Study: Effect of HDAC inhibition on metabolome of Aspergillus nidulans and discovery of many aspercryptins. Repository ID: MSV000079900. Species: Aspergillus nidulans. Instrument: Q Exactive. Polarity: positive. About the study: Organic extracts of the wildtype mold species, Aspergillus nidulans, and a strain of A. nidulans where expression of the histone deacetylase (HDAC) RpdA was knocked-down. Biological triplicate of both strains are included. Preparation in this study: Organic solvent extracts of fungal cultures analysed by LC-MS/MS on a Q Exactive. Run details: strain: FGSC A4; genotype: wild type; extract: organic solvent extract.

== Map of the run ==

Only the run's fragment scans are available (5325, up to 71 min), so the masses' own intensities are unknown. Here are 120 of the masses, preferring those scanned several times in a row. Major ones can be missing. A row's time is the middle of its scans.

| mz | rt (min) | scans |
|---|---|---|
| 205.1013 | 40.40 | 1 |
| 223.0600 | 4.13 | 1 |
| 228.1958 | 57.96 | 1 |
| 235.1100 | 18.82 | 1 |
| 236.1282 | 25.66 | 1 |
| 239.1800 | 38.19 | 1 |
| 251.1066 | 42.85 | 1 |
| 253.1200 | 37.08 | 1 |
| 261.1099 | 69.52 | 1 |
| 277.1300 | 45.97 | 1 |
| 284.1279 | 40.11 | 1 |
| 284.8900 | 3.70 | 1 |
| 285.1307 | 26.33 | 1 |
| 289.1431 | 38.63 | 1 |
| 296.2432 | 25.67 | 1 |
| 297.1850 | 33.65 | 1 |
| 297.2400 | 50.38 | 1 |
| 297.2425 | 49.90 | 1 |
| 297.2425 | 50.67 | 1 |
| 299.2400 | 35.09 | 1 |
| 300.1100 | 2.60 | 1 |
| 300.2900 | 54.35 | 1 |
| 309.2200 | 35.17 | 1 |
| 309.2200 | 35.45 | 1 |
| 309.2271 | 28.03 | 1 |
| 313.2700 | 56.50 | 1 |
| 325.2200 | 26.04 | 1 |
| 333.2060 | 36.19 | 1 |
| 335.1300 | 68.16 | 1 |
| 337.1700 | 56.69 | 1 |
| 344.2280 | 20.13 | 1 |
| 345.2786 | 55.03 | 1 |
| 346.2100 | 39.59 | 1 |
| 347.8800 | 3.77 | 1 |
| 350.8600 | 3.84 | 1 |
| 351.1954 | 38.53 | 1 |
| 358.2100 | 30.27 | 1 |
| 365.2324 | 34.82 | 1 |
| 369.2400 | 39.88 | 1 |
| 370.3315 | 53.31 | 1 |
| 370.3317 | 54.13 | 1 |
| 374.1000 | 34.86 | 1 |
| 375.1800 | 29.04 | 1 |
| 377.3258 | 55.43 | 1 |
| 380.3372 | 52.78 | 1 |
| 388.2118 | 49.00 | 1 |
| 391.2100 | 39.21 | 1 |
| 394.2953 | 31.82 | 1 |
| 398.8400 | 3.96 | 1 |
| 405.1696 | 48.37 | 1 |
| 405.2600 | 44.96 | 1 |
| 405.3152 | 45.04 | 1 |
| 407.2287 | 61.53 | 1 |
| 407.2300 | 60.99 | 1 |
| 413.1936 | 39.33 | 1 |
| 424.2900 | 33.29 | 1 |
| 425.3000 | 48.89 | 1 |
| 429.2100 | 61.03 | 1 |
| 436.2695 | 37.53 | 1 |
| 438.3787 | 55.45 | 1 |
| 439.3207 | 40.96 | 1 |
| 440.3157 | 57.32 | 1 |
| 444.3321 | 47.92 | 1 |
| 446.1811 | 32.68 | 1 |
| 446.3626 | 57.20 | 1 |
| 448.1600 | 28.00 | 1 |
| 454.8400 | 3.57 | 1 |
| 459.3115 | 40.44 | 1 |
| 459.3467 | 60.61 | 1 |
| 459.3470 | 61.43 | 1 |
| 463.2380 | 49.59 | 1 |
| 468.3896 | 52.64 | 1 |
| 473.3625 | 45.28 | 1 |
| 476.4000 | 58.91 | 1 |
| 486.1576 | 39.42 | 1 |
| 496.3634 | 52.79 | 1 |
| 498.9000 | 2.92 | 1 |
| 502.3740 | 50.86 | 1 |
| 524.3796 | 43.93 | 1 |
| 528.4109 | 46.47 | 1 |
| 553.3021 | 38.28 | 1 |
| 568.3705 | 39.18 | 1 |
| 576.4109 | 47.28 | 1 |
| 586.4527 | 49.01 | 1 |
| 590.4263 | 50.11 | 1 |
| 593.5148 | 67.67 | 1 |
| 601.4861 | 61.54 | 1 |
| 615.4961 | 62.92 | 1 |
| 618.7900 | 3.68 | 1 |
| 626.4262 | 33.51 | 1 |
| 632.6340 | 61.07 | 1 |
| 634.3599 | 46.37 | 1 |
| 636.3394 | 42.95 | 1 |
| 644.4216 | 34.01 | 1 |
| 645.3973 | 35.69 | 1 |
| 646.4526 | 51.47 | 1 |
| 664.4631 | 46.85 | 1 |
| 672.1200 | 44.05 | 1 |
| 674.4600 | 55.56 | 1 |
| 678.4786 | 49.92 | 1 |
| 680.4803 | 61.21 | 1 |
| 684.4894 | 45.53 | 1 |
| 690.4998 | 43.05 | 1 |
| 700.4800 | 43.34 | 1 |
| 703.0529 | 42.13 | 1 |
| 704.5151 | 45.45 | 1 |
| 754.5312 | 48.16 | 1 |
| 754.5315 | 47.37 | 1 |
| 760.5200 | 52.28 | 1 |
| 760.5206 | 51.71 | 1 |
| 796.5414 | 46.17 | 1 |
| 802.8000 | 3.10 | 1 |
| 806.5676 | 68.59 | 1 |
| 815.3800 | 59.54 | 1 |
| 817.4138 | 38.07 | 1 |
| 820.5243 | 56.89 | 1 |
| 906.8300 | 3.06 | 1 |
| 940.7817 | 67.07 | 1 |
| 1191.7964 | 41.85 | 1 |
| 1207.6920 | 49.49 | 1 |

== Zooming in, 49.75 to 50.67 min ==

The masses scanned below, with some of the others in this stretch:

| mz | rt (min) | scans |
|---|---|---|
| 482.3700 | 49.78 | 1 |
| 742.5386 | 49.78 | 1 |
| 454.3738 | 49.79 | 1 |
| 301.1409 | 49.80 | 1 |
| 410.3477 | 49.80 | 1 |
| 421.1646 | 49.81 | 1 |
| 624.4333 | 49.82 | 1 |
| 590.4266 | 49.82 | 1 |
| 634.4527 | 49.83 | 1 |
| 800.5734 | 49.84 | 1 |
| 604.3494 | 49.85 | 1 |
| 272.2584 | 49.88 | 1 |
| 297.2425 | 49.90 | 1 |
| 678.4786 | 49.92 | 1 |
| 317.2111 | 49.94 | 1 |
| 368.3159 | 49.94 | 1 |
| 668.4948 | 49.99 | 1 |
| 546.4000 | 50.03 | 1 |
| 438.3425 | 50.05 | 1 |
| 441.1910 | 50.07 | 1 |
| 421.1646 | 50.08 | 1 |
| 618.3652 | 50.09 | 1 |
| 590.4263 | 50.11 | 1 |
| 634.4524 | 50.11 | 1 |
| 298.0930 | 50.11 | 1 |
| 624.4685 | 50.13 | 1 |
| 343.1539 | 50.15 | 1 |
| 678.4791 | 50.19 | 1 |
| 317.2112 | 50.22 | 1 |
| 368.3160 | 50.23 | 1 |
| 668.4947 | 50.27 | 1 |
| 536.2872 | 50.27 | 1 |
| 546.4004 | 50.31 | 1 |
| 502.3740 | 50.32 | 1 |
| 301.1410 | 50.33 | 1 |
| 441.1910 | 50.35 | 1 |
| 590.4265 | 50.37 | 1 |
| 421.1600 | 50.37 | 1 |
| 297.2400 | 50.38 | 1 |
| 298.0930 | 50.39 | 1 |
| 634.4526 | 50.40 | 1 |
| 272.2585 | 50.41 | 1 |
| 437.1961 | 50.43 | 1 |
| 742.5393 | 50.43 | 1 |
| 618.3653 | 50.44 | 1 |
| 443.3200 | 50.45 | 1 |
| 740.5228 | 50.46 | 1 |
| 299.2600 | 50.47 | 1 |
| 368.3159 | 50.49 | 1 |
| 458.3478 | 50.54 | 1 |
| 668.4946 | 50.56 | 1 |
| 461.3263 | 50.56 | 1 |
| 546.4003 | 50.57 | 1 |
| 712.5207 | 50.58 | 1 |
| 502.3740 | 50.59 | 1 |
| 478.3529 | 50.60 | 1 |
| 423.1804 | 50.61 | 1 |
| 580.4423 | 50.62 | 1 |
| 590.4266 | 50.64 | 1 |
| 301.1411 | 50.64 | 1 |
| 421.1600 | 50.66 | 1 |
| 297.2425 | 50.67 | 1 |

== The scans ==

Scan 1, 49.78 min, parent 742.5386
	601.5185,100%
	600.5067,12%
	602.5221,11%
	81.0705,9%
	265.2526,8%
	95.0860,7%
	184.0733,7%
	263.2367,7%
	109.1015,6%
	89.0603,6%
Ion formula C41H77NO8P+; adduct and structure open. Class: Glycerophospholipids.
Fragment ions: 81.0705 C6H9+ | 95.0860 C7H11+ | 109.1015 C8H13+ | 184.0733 C5H15NO4P+ | 263.2367 C18H31O+ | 265.2526 C18H33O+ | 601.5185 C39H69O4+ loss of C2H8NO4P

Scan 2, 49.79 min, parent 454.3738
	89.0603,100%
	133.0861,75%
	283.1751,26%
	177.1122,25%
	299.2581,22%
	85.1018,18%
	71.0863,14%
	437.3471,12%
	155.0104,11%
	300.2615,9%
[M+NH4]+ of C23H48O7; a weak lead is CCCCCCCCCCCOCCOCCOCCOCCOCCOCCO or something close to it. Class: Organooxygen compounds.
Fragment ions: 71.0863 C5H11+ | 85.1018 C6H13+ | 89.0603 C4H9O2+ | 133.0861 C6H13O3+ | 177.1122 C8H17O4+ | 283.1751 C12H27O7+ loss of C11H25N | 437.3471 C23H49O7+ loss of NH3

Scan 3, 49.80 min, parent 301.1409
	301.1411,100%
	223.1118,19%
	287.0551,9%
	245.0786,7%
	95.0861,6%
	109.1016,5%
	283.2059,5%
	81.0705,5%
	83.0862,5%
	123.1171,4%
Tentative composition C16H22NaO4+.
Fragment ions: 81.0705 C6H9+ | 83.0862 C6H11+ | 95.0861 C7H11+ | 109.1016 C8H13+ loss of C8H9NaO4 | 123.1171 C9H15+ loss of C7H7NaO4 | 223.1118 C16H15O+ | 245.0786 C12H14NaO4+ loss of C4H8 | 301.1411 C16H22NaO4+ (precursor)

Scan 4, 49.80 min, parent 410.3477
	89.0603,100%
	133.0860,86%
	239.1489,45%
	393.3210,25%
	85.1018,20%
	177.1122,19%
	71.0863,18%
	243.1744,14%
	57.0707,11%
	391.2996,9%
[M+NH4]+ of C21H44O6; a weak lead is 2-[2-[2-[2-(2-undecoxyethoxy)ethoxy]ethoxy]ethoxy]ethanol, CCCCCCCCCCCOCCOCCOCCOCCOCCO or something close to it. Class: Organooxygen compounds.
Fragment ions: 57.0707 C4H9+ | 71.0863 C5H11+ | 85.1018 C6H13+ | 239.1489 C10H23O6+ loss of C11H25N | 393.3210 C21H45O6+ loss of NH3

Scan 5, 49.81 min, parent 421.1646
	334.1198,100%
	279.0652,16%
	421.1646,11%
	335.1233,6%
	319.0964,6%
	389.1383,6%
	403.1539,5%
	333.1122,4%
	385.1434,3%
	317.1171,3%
Ion formula C25H25O6+; adduct and structure open.
Fragment ions: 279.0652 C17H11O4+ loss of C8H14O2 | 319.0964 C20H15O4+ loss of C5H10O2 | 333.1122 C21H17O4+ loss of C4H8O2 | 334.1198 C21H18O4+• | 389.1383 C24H21O5+ loss of CH4O | 403.1539 C25H23O5+ loss of H2O | 421.1646 C25H25O6+ (precursor)

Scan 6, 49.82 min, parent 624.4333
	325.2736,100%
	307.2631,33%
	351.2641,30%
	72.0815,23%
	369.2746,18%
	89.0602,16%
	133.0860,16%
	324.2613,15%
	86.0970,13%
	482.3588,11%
C32H58N5O7+; most likely C32H57N5O7 as [M+H]+. No structure assigned. Class: Peptidomimetics.
Chance of each structure for C32H57N5O7 [M+H]+: 0.24 emericellamide F, CCCCCCCCC(C)C1CC(=O)NCC(=O)NC(C(C)C)C(=O)NC(CC(C)C)C(=O)NC(C)C(=O)NC(C)C(=O)O1 | 0.11 emericellamide E, CCCCCCCCCC1OC(=O)C(C)NC(=O)C(C)NC(=O)C(CC(C)C)NC(=O)C(C(C)C)NC(=O)CNC(=O)C1C | 0.65 not listed
Fragment ions: 72.0815 C4H10N+ | 86.0970 C5H12N+ | 307.2631 C20H35O2+ | 324.2613 C13H34N5O4+ | 482.3588 C26H48N3O5+ loss of C6H10N2O2

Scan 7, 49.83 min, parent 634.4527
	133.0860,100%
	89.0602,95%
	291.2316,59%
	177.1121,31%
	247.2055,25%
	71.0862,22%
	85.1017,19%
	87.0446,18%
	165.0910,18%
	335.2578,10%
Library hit: Nonoxynol-9; C33H60O10; [M+NH4]+; CCCCCCCCCc1ccc(OCCOCCOCCOCCOCCOCCOCCOCCOCCO)cc1. (Benzenoids > Phenol ethers).
Fragment ions: 71.0862 C5H11+ | 85.1017 C6H13+ | 87.0446 C4H7O2+ | 89.0602 C4H9O2+ | 133.0860 C6H13O3+ | 165.0910 C10H13O2+ | 177.1121 C8H17O4+ | 247.2055 C17H27O+ | 291.2316 C19H31O2+ | 335.2578 C21H35O3+

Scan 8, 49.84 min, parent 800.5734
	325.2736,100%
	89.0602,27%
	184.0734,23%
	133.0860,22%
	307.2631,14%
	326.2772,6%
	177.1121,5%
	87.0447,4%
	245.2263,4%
Tentative composition C40H82NO14+.
Fragment ions: 89.0602 C4H9O2+ | 133.0860 C6H13O3+ | 177.1121 C8H17O4+ | 307.2631 C20H35O2+ | 325.2736 C20H37O3+

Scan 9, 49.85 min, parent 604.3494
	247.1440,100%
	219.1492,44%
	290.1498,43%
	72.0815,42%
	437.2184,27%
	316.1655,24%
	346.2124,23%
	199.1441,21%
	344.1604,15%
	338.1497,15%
[M+H]+ of C34H45N5O5; a weak lead is Nidulanin A, C=CC(C)(C)Nc1ccccc1C(=O)CC1NC(=O)C(C(C)C)NC(=O)C(C(C)C)NC(=O)C(Cc2ccccc2)NC1=O or something close to it. Class: Carboxylic acids and derivatives.
Chance of each structure for C34H45N5O5 [M+H]+: 0.39 Nidulanin A, C=CC(C)(C)Nc1ccccc1C(=O)CC1NC(=O)C(C(C)C)NC(=O)C(C(C)C)NC(=O)C(Cc2ccccc2)NC1=O | 0.16 C=CC(C)(C)Nc1ccccc1C(=O)CC1NC(=O)C(Cc2ccccc2)NC(=O)C(C(C)C)NC(=O)C(C(C)C)NC1=O | 0.45 not listed
Fragment ions: 72.0815 C4H10N+ | 199.1441 C10H19N2O2+ | 219.1492 C13H19N2O+ | 247.1440 C14H19N2O2+ | 290.1498 C15H20N3O3+ | 316.1655 C17H22N3O3+ | 338.1497 C19H20N3O3+ | 344.1604 C18H22N3O4+ | 346.2124 C19H28N3O3+ | 437.2184 C24H29N4O4+ loss of C10H17NO

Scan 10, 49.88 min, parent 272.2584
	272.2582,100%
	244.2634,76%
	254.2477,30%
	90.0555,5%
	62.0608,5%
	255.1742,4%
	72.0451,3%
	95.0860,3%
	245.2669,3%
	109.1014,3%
C16H34NO2+; most likely C16H33NO2 as [M+H]+. No structure assigned.
Fragment ions: 62.0608 C2H8NO+ | 72.0451 C3H6NO+ | 90.0555 C3H8NO2+ loss of C13H26 | 244.2634 C15H34NO+ loss of CO | 254.2477 C16H32NO+ loss of H2O | 272.2582 C16H34NO2+ (precursor)

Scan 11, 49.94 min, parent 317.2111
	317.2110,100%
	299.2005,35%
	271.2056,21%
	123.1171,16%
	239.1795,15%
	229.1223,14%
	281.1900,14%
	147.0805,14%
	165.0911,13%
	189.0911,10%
Ion formula C20H29O3+; adduct and structure open.
Fragment ions: 123.1171 C9H15+ loss of C11H14O3 | 147.0805 C10H11O+ loss of C10H18O2 | 165.0911 C10H13O2+ loss of C10H16O | 189.0911 C12H13O2+ loss of C8H16O | 229.1223 C15H17O2+ loss of C5H12O | 239.1795 C18H23+ loss of C2H6O3 | 271.2056 C19H27O+ loss of CH2O2 | 281.1900 C20H25O+ loss of 2 H2O | 299.2005 C20H27O2+ loss of H2O | 317.2110 C20H29O3+ (precursor)

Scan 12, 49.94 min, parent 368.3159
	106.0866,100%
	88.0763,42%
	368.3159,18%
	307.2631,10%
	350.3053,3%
Likely the lipid FA 18:2 amide of diethanolamine (C22H41NO3, [M+H]+).
Fragment ions: 88.0763 C4H10NO+ | 106.0866 C4H12NO2+ | 307.2631 C20H35O2+ loss of C2H7NO | 368.3159 C22H42NO3+ (precursor)

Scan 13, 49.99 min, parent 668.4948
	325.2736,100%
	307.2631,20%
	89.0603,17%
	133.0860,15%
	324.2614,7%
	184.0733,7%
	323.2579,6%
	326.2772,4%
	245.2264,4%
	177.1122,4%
C34H70NO11+; most likely C34H66O11 as [M+NH4]+. No structure assigned.
Fragment ions: 89.0603 C4H9O2+ | 133.0860 C6H13O3+ | 307.2631 C20H35O2+ | 323.2579 C20H35O3+ | 325.2736 C20H37O3+

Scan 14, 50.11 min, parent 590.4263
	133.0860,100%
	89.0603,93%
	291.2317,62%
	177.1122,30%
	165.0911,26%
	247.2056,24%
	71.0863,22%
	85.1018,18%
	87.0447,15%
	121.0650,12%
[M+NH4]+ of C31H56O9; a weak lead is CCCCCCCCCc1ccc(OCCOCCOCCOCCOCCOCCOCCOCCO)cc1 or something close to it. Class: Phenol ethers.
Chance of each structure for C31H56O9 [M+NH4]+: 0.30 CCCCCCCCCc1ccc(OCCOCCOCCOCCOCCOCCOCCOCCO)cc1 | 0.20 CCCCCCC(C)(C)c1ccc(OCCOCCOCCOCCOCCOCCOCCOCCO)cc1 | 0.50 not listed
Fragment ions: 71.0863 C5H11+ | 85.1018 C6H13+ | 87.0447 C4H7O2+ | 121.0650 C8H9O+ | 165.0911 C10H13O2+ | 247.2056 C17H27O+ | 291.2317 C19H31O2+

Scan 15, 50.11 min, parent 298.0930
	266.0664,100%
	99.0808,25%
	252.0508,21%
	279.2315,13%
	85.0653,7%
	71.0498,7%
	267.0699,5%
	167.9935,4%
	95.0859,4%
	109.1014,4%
Mass differences fit CH4O to 266.0664, C2H6O to 252.0508. Small ions: 99.0808 C6H11O+, 85.0653 C5H9O+, 71.0498 C4H7O+. Ranked ion formulas (unconfirmed): C13H16NO7+ 0.37. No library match.

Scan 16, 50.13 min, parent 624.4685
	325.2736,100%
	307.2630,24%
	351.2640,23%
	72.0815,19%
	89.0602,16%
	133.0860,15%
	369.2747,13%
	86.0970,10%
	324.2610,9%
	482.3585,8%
C32H66NO10+; most likely C32H62O10 as [M+NH4]+. No structure assigned. This scan alone may not settle the call.
Fragment ions: 89.0602 C4H9O2+ | 133.0860 C6H13O3+ | 307.2630 C20H35O2+ | 325.2736 C20H37O3+

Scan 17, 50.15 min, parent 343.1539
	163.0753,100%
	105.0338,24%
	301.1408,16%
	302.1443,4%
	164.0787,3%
Likely Di(propylene glycol) dibenzoate, CC(COCC(C)OC(=O)c1ccccc1)OC(=O)c1ccccc1 or a close isomer (C20H22O5, [M+H]+). Class: Benzene and substituted derivatives.
Chance of each structure for C20H22O5 [M+H]+: 0.34 Di(propylene glycol) dibenzoate, CC(COCC(C)OC(=O)c1ccccc1)OC(=O)c1ccccc1 | 0.09 2-(2-benzoyloxypropoxy)propyl benzoate, CC(COC(=O)c1ccccc1)OCC(C)OC(=O)c1ccccc1 | 0.08 3-(3-benzoyloxypropoxy)propyl benzoate, O=C(OCCCOCCCOC(=O)c1ccccc1)c1ccccc1 | 0.08 2-(1-benzoyloxypropan-2-yloxy)propyl benzoate, CC(COC(=O)c1ccccc1)OC(C)COC(=O)c1ccccc1 | 0.41 not listed
Fragment ions: 105.0338 C7H5O+ | 163.0753 C10H11O2+ loss of C10H12O3

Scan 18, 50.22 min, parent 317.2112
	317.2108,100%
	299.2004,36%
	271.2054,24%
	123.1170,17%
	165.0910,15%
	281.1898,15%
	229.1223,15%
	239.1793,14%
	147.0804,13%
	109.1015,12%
Ion formula C20H29O3+; adduct and structure open.
Fragment ions: 109.1015 C8H13+ | 123.1170 C9H15+ loss of C11H14O3 | 147.0804 C10H11O+ loss of C10H18O2 | 165.0910 C10H13O2+ loss of C10H16O | 229.1223 C15H17O2+ loss of C5H12O | 239.1793 C18H23+ loss of C2H6O3 | 271.2054 C19H27O+ loss of CH2O2 | 281.1898 C20H25O+ loss of 2 H2O | 299.2004 C20H27O2+ loss of H2O | 317.2108 C20H29O3+ (precursor)

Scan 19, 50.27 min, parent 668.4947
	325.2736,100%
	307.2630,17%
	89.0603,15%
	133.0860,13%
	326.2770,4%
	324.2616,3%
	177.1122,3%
C34H70NO11+; most likely C34H66O11 as [M+NH4]+. No structure assigned.
Fragment ions: 89.0603 C4H9O2+ | 133.0860 C6H13O3+ | 307.2630 C20H35O2+ | 325.2736 C20H37O3+

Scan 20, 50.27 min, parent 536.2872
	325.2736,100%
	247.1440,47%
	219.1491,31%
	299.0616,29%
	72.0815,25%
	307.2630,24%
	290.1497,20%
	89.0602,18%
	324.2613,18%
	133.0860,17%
C29H38N5O5+; most likely C29H37N5O5 as [M+H]+. No structure assigned.
Fragment ions: 72.0815 C4H10N+ | 219.1491 C13H19N2O+ | 247.1440 C14H19N2O2+ | 290.1497 C15H20N3O3+

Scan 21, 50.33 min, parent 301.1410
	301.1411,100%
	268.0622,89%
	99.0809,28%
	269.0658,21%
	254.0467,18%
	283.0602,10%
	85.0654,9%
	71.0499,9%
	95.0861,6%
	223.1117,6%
C16H22NaO4+; most likely C16H22O4 as [M+Na]+. No structure assigned.

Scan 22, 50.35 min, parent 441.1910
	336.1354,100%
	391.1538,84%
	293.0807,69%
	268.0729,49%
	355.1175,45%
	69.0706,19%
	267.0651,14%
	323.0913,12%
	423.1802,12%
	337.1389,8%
C25H29O7+; most likely C25H28O7 as [M+H]+. No structure assigned. Class: Benzopyrans.
Fragment ions: 69.0706 C5H9+ | 267.0651 C16H11O4+ loss of C9H18O3 | 268.0729 C16H12O4+• | 293.0807 C18H13O4+ loss of C7H16O3 | 323.0913 C19H15O5+ loss of C6H14O2 | 336.1354 C21H20O4+• | 355.1175 C20H19O6+ loss of C5H10O | 391.1538 C24H23O5+ | 423.1802 C25H27O6+ loss of H2O

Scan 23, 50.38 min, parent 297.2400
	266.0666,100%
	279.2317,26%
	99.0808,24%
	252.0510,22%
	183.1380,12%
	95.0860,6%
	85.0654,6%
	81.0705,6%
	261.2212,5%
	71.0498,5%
Small ions: 95.0860 C7H11+, 85.0654 C5H9O+, 81.0705 C6H9+, 71.0498 C4H7O+. Formula: undetermined. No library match.

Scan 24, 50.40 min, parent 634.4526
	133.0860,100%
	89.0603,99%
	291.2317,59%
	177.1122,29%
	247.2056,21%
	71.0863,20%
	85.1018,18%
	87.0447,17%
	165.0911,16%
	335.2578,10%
[M+NH4]+, C33H60O10, CCCCCCCCCc1ccc(OCCOCCOCCOCCOCCOCCOCCOCCOCCO)cc1, Nonoxynol-9 [level 2]. Class: Benzenoids > Phenol ethers.
Fragment ions: 71.0863 C5H11+ | 85.1018 C6H13+ | 87.0447 C4H7O2+ | 89.0603 C4H9O2+ | 133.0860 C6H13O3+ | 165.0911 C10H13O2+ | 177.1122 C8H17O4+ | 247.2056 C17H27O+ | 291.2317 C19H31O2+ | 335.2578 C21H35O3+

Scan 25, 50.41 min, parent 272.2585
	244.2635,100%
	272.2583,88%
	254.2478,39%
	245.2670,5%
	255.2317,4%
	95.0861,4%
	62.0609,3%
C16H34NO2+; most likely C16H33NO2 as [M+H]+. No structure assigned.
Fragment ions: 244.2635 C15H34NO+ loss of CO | 254.2478 C16H32NO+ loss of H2O | 272.2583 C16H34NO2+ (precursor)

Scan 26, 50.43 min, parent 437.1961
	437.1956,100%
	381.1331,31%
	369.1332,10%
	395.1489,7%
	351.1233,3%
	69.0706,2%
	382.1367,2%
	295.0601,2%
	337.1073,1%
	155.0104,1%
C26H29O6+; most likely C26H28O6 as [M+H]+. No structure assigned. Class: Isoflavonoids.
Fragment ions: 69.0706 C5H9+ | 295.0601 C17H11O5+ loss of C9H18O | 337.1073 C20H17O5+ loss of C6H12O | 351.1233 C21H19O5+ loss of C5H10O | 369.1332 C21H21O6+ loss of C5H8 | 381.1331 C22H21O6+ loss of C4H8 | 395.1489 C23H23O6+ loss of C3H6 | 437.1956 C26H29O6+ (precursor)

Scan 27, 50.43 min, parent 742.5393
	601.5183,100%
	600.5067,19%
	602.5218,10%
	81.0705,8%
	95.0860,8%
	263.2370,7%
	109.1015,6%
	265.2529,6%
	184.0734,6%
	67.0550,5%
Ion formula C41H77NO8P+; adduct and structure open.

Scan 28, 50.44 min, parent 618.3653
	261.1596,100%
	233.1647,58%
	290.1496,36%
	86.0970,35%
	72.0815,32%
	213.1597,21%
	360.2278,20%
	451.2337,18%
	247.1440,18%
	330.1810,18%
C35H48N5O5+; most likely C35H47N5O5 as [M+H]+. No structure assigned. Class: Carboxylic acids and derivatives.
Fragment ions: 72.0815 C4H10N+ | 86.0970 C5H12N+ | 213.1597 C11H21N2O2+ | 233.1647 C14H21N2O+ | 247.1440 C14H19N2O2+ | 261.1596 C15H21N2O2+ | 290.1496 C15H20N3O3+ | 330.1810 C18H24N3O3+ | 360.2278 C20H30N3O3+ | 451.2337 C25H31N4O4+ loss of C10H17NO

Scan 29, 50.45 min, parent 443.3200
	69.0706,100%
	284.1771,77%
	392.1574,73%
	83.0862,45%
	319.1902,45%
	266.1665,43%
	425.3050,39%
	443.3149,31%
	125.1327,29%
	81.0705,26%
Small ions: 125.1327 C9H17+, 83.0862 C6H11+, 81.0705 C6H9+, 69.0706 C5H9+. Formula: undetermined. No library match.

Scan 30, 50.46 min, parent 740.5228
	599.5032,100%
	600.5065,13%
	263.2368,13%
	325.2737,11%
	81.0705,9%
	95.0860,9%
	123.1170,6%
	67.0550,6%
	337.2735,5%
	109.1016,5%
PE 36:4, C41H74NO8P, [M+H]+; phosphatidylethanolamine by its class-specific fragments.
Fragment ions: 67.0550 C5H7+ | 81.0705 C6H9+ | 95.0860 C7H11+ | 109.1016 C8H13+ | 123.1170 C9H15+ | 263.2368 C18H31O+ | 325.2737 C20H37O3+ | 337.2735 C21H37O3+ | 599.5032 C39H67O4+ loss of C2H8NO4P

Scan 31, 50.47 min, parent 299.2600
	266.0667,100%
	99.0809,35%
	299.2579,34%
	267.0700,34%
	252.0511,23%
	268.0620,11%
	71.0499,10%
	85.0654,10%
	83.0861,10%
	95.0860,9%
Small ions: 99.0809 C6H11O+, 95.0860 C7H11+, 85.0654 C5H9O+, 83.0861 C6H11+, 71.0499 C4H7O+. Formula: undetermined. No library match.

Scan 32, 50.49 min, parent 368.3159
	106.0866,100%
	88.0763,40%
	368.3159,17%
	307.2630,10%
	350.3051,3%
Likely the lipid FA 18:2 amide of diethanolamine (C22H41NO3, [M+H]+).
Fragment ions: 88.0763 C4H10NO+ | 106.0866 C4H12NO2+ | 307.2630 C20H35O2+ loss of C2H7NO | 368.3159 C22H42NO3+ (precursor)

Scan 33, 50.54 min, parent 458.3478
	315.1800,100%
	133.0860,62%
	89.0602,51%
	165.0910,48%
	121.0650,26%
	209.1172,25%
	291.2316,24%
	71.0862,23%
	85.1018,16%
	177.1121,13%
C25H48NO6+; most likely C25H44O6 as [M+NH4]+. No structure assigned. Class: Benzene and substituted derivatives.
Chance of each structure for C25H44O6 [M+NH4]+: 0.28 CCCCCCC(C)(C)c1ccc(OCCOCCOCCOCCOCCO)cc1 | 0.14 CCCCCCCCCc1ccc(OCCOCCOCCOCCOCCO)cc1 | 0.58 not listed
Fragment ions: 71.0862 C5H11+ | 85.1018 C6H13+ | 121.0650 C8H9O+ | 165.0910 C10H13O2+ | 209.1172 C12H17O3+ | 315.1800 C16H27O6+ loss of C9H21N

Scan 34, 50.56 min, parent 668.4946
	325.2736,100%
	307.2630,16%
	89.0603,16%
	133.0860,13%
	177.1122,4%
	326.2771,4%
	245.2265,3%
C34H70NO11+; most likely C34H66O11 as [M+NH4]+. No structure assigned.
Fragment ions: 89.0603 C4H9O2+ | 133.0860 C6H13O3+ | 307.2630 C20H35O2+ | 325.2736 C20H37O3+

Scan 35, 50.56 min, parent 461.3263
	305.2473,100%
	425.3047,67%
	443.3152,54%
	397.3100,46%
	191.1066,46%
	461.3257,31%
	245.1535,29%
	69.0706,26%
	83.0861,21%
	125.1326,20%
Ion formula C28H45O5+; adduct and structure open.
Fragment ions: 69.0706 C5H9+ | 83.0861 C6H11+ | 125.1326 C9H17+ | 191.1066 C12H15O2+ | 245.1535 C16H21O2+ | 305.2473 C20H33O2+ loss of C8H12O3 | 397.3100 C27H41O2+ loss of CH2O2 + H2O | 425.3047 C28H41O3+ loss of 2 H2O | 443.3152 C28H43O4+ loss of H2O | 461.3257 C28H45O5+ (precursor)

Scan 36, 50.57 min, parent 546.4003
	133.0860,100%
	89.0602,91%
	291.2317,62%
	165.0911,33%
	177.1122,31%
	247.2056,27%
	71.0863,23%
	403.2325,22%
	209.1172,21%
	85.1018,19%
[M+NH4]+ of C29H52O8; a weak lead is CCCCCCCCCc1ccc(OCCOCCOCCOCCOCCOCCOCCO)cc1 or something close to it. Class: Benzene and substituted derivatives.
Chance of each structure for C29H52O8 [M+NH4]+: 0.22 CCCCCCCCCc1ccc(OCCOCCOCCOCCOCCOCCOCCO)cc1 | 0.18 CCCCCCC(C)(C)c1ccc(OCCOCCOCCOCCOCCOCCOCCO)cc1 | 0.60 not listed
Fragment ions: 71.0863 C5H11+ | 85.1018 C6H13+ | 165.0911 C10H13O2+ | 209.1172 C12H17O3+ | 247.2056 C17H27O+ | 291.2317 C19H31O2+ | 403.2325 C20H35O8+ loss of C9H21N

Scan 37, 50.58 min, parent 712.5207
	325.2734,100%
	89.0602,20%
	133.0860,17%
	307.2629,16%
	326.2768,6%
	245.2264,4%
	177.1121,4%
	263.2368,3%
C36H74NO12+; most likely C36H70O12 as [M+NH4]+. No structure assigned.
Fragment ions: 89.0602 C4H9O2+ | 133.0860 C6H13O3+ | 177.1121 C8H17O4+ | 245.2264 C18H29+ | 307.2629 C20H35O2+ | 325.2734 C20H37O3+

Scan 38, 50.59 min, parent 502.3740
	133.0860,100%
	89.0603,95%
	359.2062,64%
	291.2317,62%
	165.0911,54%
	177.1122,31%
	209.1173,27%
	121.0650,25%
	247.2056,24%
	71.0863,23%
Ion formula C27H52NO7+; adduct and structure open. Class: Benzene and substituted derivatives.
Fragment ions: 71.0863 C5H11+ | 121.0650 C8H9O+ | 165.0911 C10H13O2+ | 209.1173 C12H17O3+ | 247.2056 C17H27O+ | 359.2062 C18H31O7+ loss of C9H21N

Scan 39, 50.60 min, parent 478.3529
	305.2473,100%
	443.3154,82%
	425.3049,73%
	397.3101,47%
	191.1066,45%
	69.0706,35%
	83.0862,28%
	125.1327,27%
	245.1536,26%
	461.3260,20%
Ion formula C28H48NO5+; adduct and structure open.
Fragment ions: 69.0706 C5H9+ | 83.0862 C6H11+ | 125.1327 C9H17+ | 191.1066 C12H15O2+ | 245.1536 C16H21O2+ | 305.2473 C20H33O2+ loss of C8H15NO3 | 397.3101 C27H41O2+ | 425.3049 C28H41O3+ loss of 2 H2O + NH3 | 443.3154 C28H43O4+ loss of H2O + NH3 | 461.3260 C28H45O5+ loss of NH3

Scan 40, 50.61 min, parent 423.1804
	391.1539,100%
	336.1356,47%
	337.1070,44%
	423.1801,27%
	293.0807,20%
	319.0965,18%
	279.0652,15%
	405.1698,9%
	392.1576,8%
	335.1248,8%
Ion formula C25H27O6+; adduct and structure open.
Fragment ions: 279.0652 C17H11O4+ loss of C8H16O2 | 293.0807 C18H13O4+ loss of C7H14O2 | 319.0965 C20H15O4+ loss of C5H12O2 | 336.1356 C21H20O4+• | 337.1070 C20H17O5+ loss of C5H10O | 391.1539 C24H23O5+ loss of CH4O | 405.1698 C25H25O5+ loss of H2O | 423.1801 C25H27O6+ (precursor)

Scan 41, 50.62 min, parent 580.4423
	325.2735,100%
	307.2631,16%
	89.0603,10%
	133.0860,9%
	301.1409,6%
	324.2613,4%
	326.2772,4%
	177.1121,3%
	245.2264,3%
C30H62NO9+; most likely C30H58O9 as [M+NH4]+. No structure assigned. Much of the strong signal is not assigned to this ion.

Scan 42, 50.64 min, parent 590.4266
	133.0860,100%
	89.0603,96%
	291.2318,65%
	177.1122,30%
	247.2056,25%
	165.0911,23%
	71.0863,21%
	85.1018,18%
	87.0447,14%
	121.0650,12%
[M+NH4]+ of C31H56O9; a weak lead is CCCCCCCCCc1ccc(OCCOCCOCCOCCOCCOCCOCCOCCO)cc1 or something close to it. Class: Phenol ethers.
Chance of each structure for C31H56O9 [M+NH4]+: 0.30 CCCCCCCCCc1ccc(OCCOCCOCCOCCOCCOCCOCCOCCO)cc1 | 0.20 CCCCCCC(C)(C)c1ccc(OCCOCCOCCOCCOCCOCCOCCOCCO)cc1 | 0.50 not listed
Fragment ions: 71.0863 C5H11+ | 85.1018 C6H13+ | 87.0447 C4H7O2+ | 121.0650 C8H9O+ | 165.0911 C10H13O2+ | 247.2056 C17H27O+ | 291.2318 C19H31O2+

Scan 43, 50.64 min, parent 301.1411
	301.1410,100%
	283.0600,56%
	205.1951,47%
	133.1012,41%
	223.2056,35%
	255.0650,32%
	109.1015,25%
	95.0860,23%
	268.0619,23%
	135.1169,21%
Tentative composition C16H22NaO4+. This spectrum alone may not be enough to confirm it.
Fragment ions: 95.0860 C7H11+ | 109.1015 C8H13+ loss of C8H9NaO4 | 133.1012 C10H13+ loss of C6H9NaO4 | 135.1169 C10H15+ loss of C6H7NaO4 | 301.1410 C16H22NaO4+ (precursor)

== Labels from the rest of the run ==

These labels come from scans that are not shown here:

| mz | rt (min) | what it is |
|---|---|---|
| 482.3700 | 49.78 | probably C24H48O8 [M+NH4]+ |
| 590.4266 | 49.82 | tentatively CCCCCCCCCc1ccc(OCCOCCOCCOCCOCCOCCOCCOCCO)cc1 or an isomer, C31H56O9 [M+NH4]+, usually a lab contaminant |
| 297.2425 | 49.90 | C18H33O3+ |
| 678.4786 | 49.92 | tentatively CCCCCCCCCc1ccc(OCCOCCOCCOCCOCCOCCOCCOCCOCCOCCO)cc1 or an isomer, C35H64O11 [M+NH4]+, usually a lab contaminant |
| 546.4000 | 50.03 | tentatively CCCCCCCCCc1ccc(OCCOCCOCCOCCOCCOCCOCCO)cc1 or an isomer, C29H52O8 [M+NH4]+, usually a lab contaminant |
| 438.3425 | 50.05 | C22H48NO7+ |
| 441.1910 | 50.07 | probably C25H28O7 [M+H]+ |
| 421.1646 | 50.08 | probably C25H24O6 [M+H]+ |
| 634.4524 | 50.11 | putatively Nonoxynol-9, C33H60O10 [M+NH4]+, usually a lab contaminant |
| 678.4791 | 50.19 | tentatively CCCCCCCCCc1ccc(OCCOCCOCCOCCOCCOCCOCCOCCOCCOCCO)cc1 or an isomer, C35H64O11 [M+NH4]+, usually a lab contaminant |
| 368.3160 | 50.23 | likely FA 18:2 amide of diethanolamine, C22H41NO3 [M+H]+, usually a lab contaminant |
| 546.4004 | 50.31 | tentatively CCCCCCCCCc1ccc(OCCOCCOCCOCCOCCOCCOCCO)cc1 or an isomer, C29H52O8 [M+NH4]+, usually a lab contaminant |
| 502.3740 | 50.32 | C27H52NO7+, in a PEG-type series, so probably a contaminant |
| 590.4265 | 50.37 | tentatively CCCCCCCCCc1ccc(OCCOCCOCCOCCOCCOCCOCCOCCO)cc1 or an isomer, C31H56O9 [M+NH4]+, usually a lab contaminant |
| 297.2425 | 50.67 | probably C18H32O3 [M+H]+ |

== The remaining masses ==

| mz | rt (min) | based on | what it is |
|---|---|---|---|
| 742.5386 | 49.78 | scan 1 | C41H77NO8P+ |
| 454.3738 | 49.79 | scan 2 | tentatively CCCCCCCCCCCOCCOCCOCCOCCOCCOCCO or an isomer, C23H48O7 [M+NH4]+, usually a lab contaminant |
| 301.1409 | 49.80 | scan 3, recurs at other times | tentatively C16H22NaO4+ (perhaps background, or a peak's tail) |
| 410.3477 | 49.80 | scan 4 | tentatively 2-[2-[2-[2-(2-undecoxyethoxy)ethoxy]ethoxy]ethoxy]ethanol or an isomer, C21H44O6 [M+NH4]+, usually a lab contaminant |
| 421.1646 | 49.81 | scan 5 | C25H25O6+ |
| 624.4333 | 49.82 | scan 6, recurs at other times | probably C32H57N5O7 [M+H]+ (perhaps background, or a peak's tail) |
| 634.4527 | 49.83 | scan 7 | putatively Nonoxynol-9, C33H60O10 [M+NH4]+, usually a lab contaminant |
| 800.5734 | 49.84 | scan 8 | tentatively C40H82NO14+ |
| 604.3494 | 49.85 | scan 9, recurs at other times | tentatively Nidulanin A or an isomer, C34H45N5O5 [M+H]+ (perhaps background, or a peak's tail) |
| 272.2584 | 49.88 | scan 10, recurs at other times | probably C16H33NO2 [M+H]+ (perhaps background, or a peak's tail) |
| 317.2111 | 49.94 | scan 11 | C20H29O3+ |
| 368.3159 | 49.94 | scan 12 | likely FA 18:2 amide of diethanolamine, C22H41NO3 [M+H]+, usually a lab contaminant |
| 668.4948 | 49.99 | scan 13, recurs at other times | probably C34H66O11 [M+NH4]+ (perhaps background, or a peak's tail) |
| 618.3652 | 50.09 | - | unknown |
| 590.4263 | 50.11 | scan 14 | tentatively CCCCCCCCCc1ccc(OCCOCCOCCOCCOCCOCCOCCOCCO)cc1 or an isomer, C31H56O9 [M+NH4]+, usually a lab contaminant |
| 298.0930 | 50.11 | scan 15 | unknown |
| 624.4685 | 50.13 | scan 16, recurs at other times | probably C32H62O10 [M+NH4]+ (perhaps background, or a peak's tail) |
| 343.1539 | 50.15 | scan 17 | likely Di(propylene glycol) dibenzoate or an isomer, C20H22O5 [M+H]+, usually a lab contaminant |
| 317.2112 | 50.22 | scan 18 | C20H29O3+ |
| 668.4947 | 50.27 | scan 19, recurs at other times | probably C34H66O11 [M+NH4]+ (perhaps background, or a peak's tail) |
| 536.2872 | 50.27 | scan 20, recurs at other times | probably C29H37N5O5 [M+H]+ (perhaps background, or a peak's tail) |
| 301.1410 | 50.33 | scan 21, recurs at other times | probably C16H22O4 [M+Na]+ (perhaps background, or a peak's tail) |
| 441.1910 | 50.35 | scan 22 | probably C25H28O7 [M+H]+ |
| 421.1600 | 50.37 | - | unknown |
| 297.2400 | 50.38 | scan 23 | unknown |
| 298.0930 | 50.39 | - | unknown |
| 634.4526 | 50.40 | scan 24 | putatively Nonoxynol-9, C33H60O10 [M+NH4]+, usually a lab contaminant |
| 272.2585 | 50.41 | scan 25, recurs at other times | probably C16H33NO2 [M+H]+ (perhaps background, or a peak's tail) |
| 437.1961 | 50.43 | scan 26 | probably C26H28O6 [M+H]+ |
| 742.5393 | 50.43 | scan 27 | probably C41H77NO8P+ |
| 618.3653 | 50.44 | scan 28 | probably C35H47N5O5 [M+H]+ |
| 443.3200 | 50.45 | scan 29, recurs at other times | unknown (perhaps background, or a peak's tail) |
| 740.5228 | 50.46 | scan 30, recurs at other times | PE 36:4, C41H74NO8P [M+H]+ (perhaps background, or a peak's tail) |
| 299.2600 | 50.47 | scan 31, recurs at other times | unknown (perhaps background, or a peak's tail) |
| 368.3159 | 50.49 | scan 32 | likely FA 18:2 amide of diethanolamine, C22H41NO3 [M+H]+, usually a lab contaminant |
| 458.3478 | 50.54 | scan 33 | probably C25H44O6 [M+NH4]+, in a PEG-type series, so probably a contaminant |
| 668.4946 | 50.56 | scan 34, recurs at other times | probably C34H66O11 [M+NH4]+ (perhaps background, or a peak's tail) |
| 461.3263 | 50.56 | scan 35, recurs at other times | C28H45O5+ (perhaps background, or a peak's tail) |
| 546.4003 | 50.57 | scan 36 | tentatively CCCCCCCCCc1ccc(OCCOCCOCCOCCOCCOCCOCCO)cc1 or an isomer, C29H52O8 [M+NH4]+, usually a lab contaminant |
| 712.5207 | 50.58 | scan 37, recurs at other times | probably C36H70O12 [M+NH4]+ (perhaps background, or a peak's tail) |
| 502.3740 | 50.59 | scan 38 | C27H52NO7+, in a PEG-type series, so probably a contaminant |
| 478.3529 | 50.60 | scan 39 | C28H48NO5+ |
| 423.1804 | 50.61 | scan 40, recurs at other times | C25H27O6+ (perhaps background, or a peak's tail) |
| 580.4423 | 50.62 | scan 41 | probably C30H58O9 [M+NH4]+ (the spectrum may be mixed) |
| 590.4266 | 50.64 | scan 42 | tentatively CCCCCCCCCc1ccc(OCCOCCOCCOCCOCCOCCOCCOCCO)cc1 or an isomer, C31H56O9 [M+NH4]+, usually a lab contaminant |
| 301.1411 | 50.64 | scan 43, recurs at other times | tentatively C16H22NaO4+ (perhaps background, or a peak's tail) |
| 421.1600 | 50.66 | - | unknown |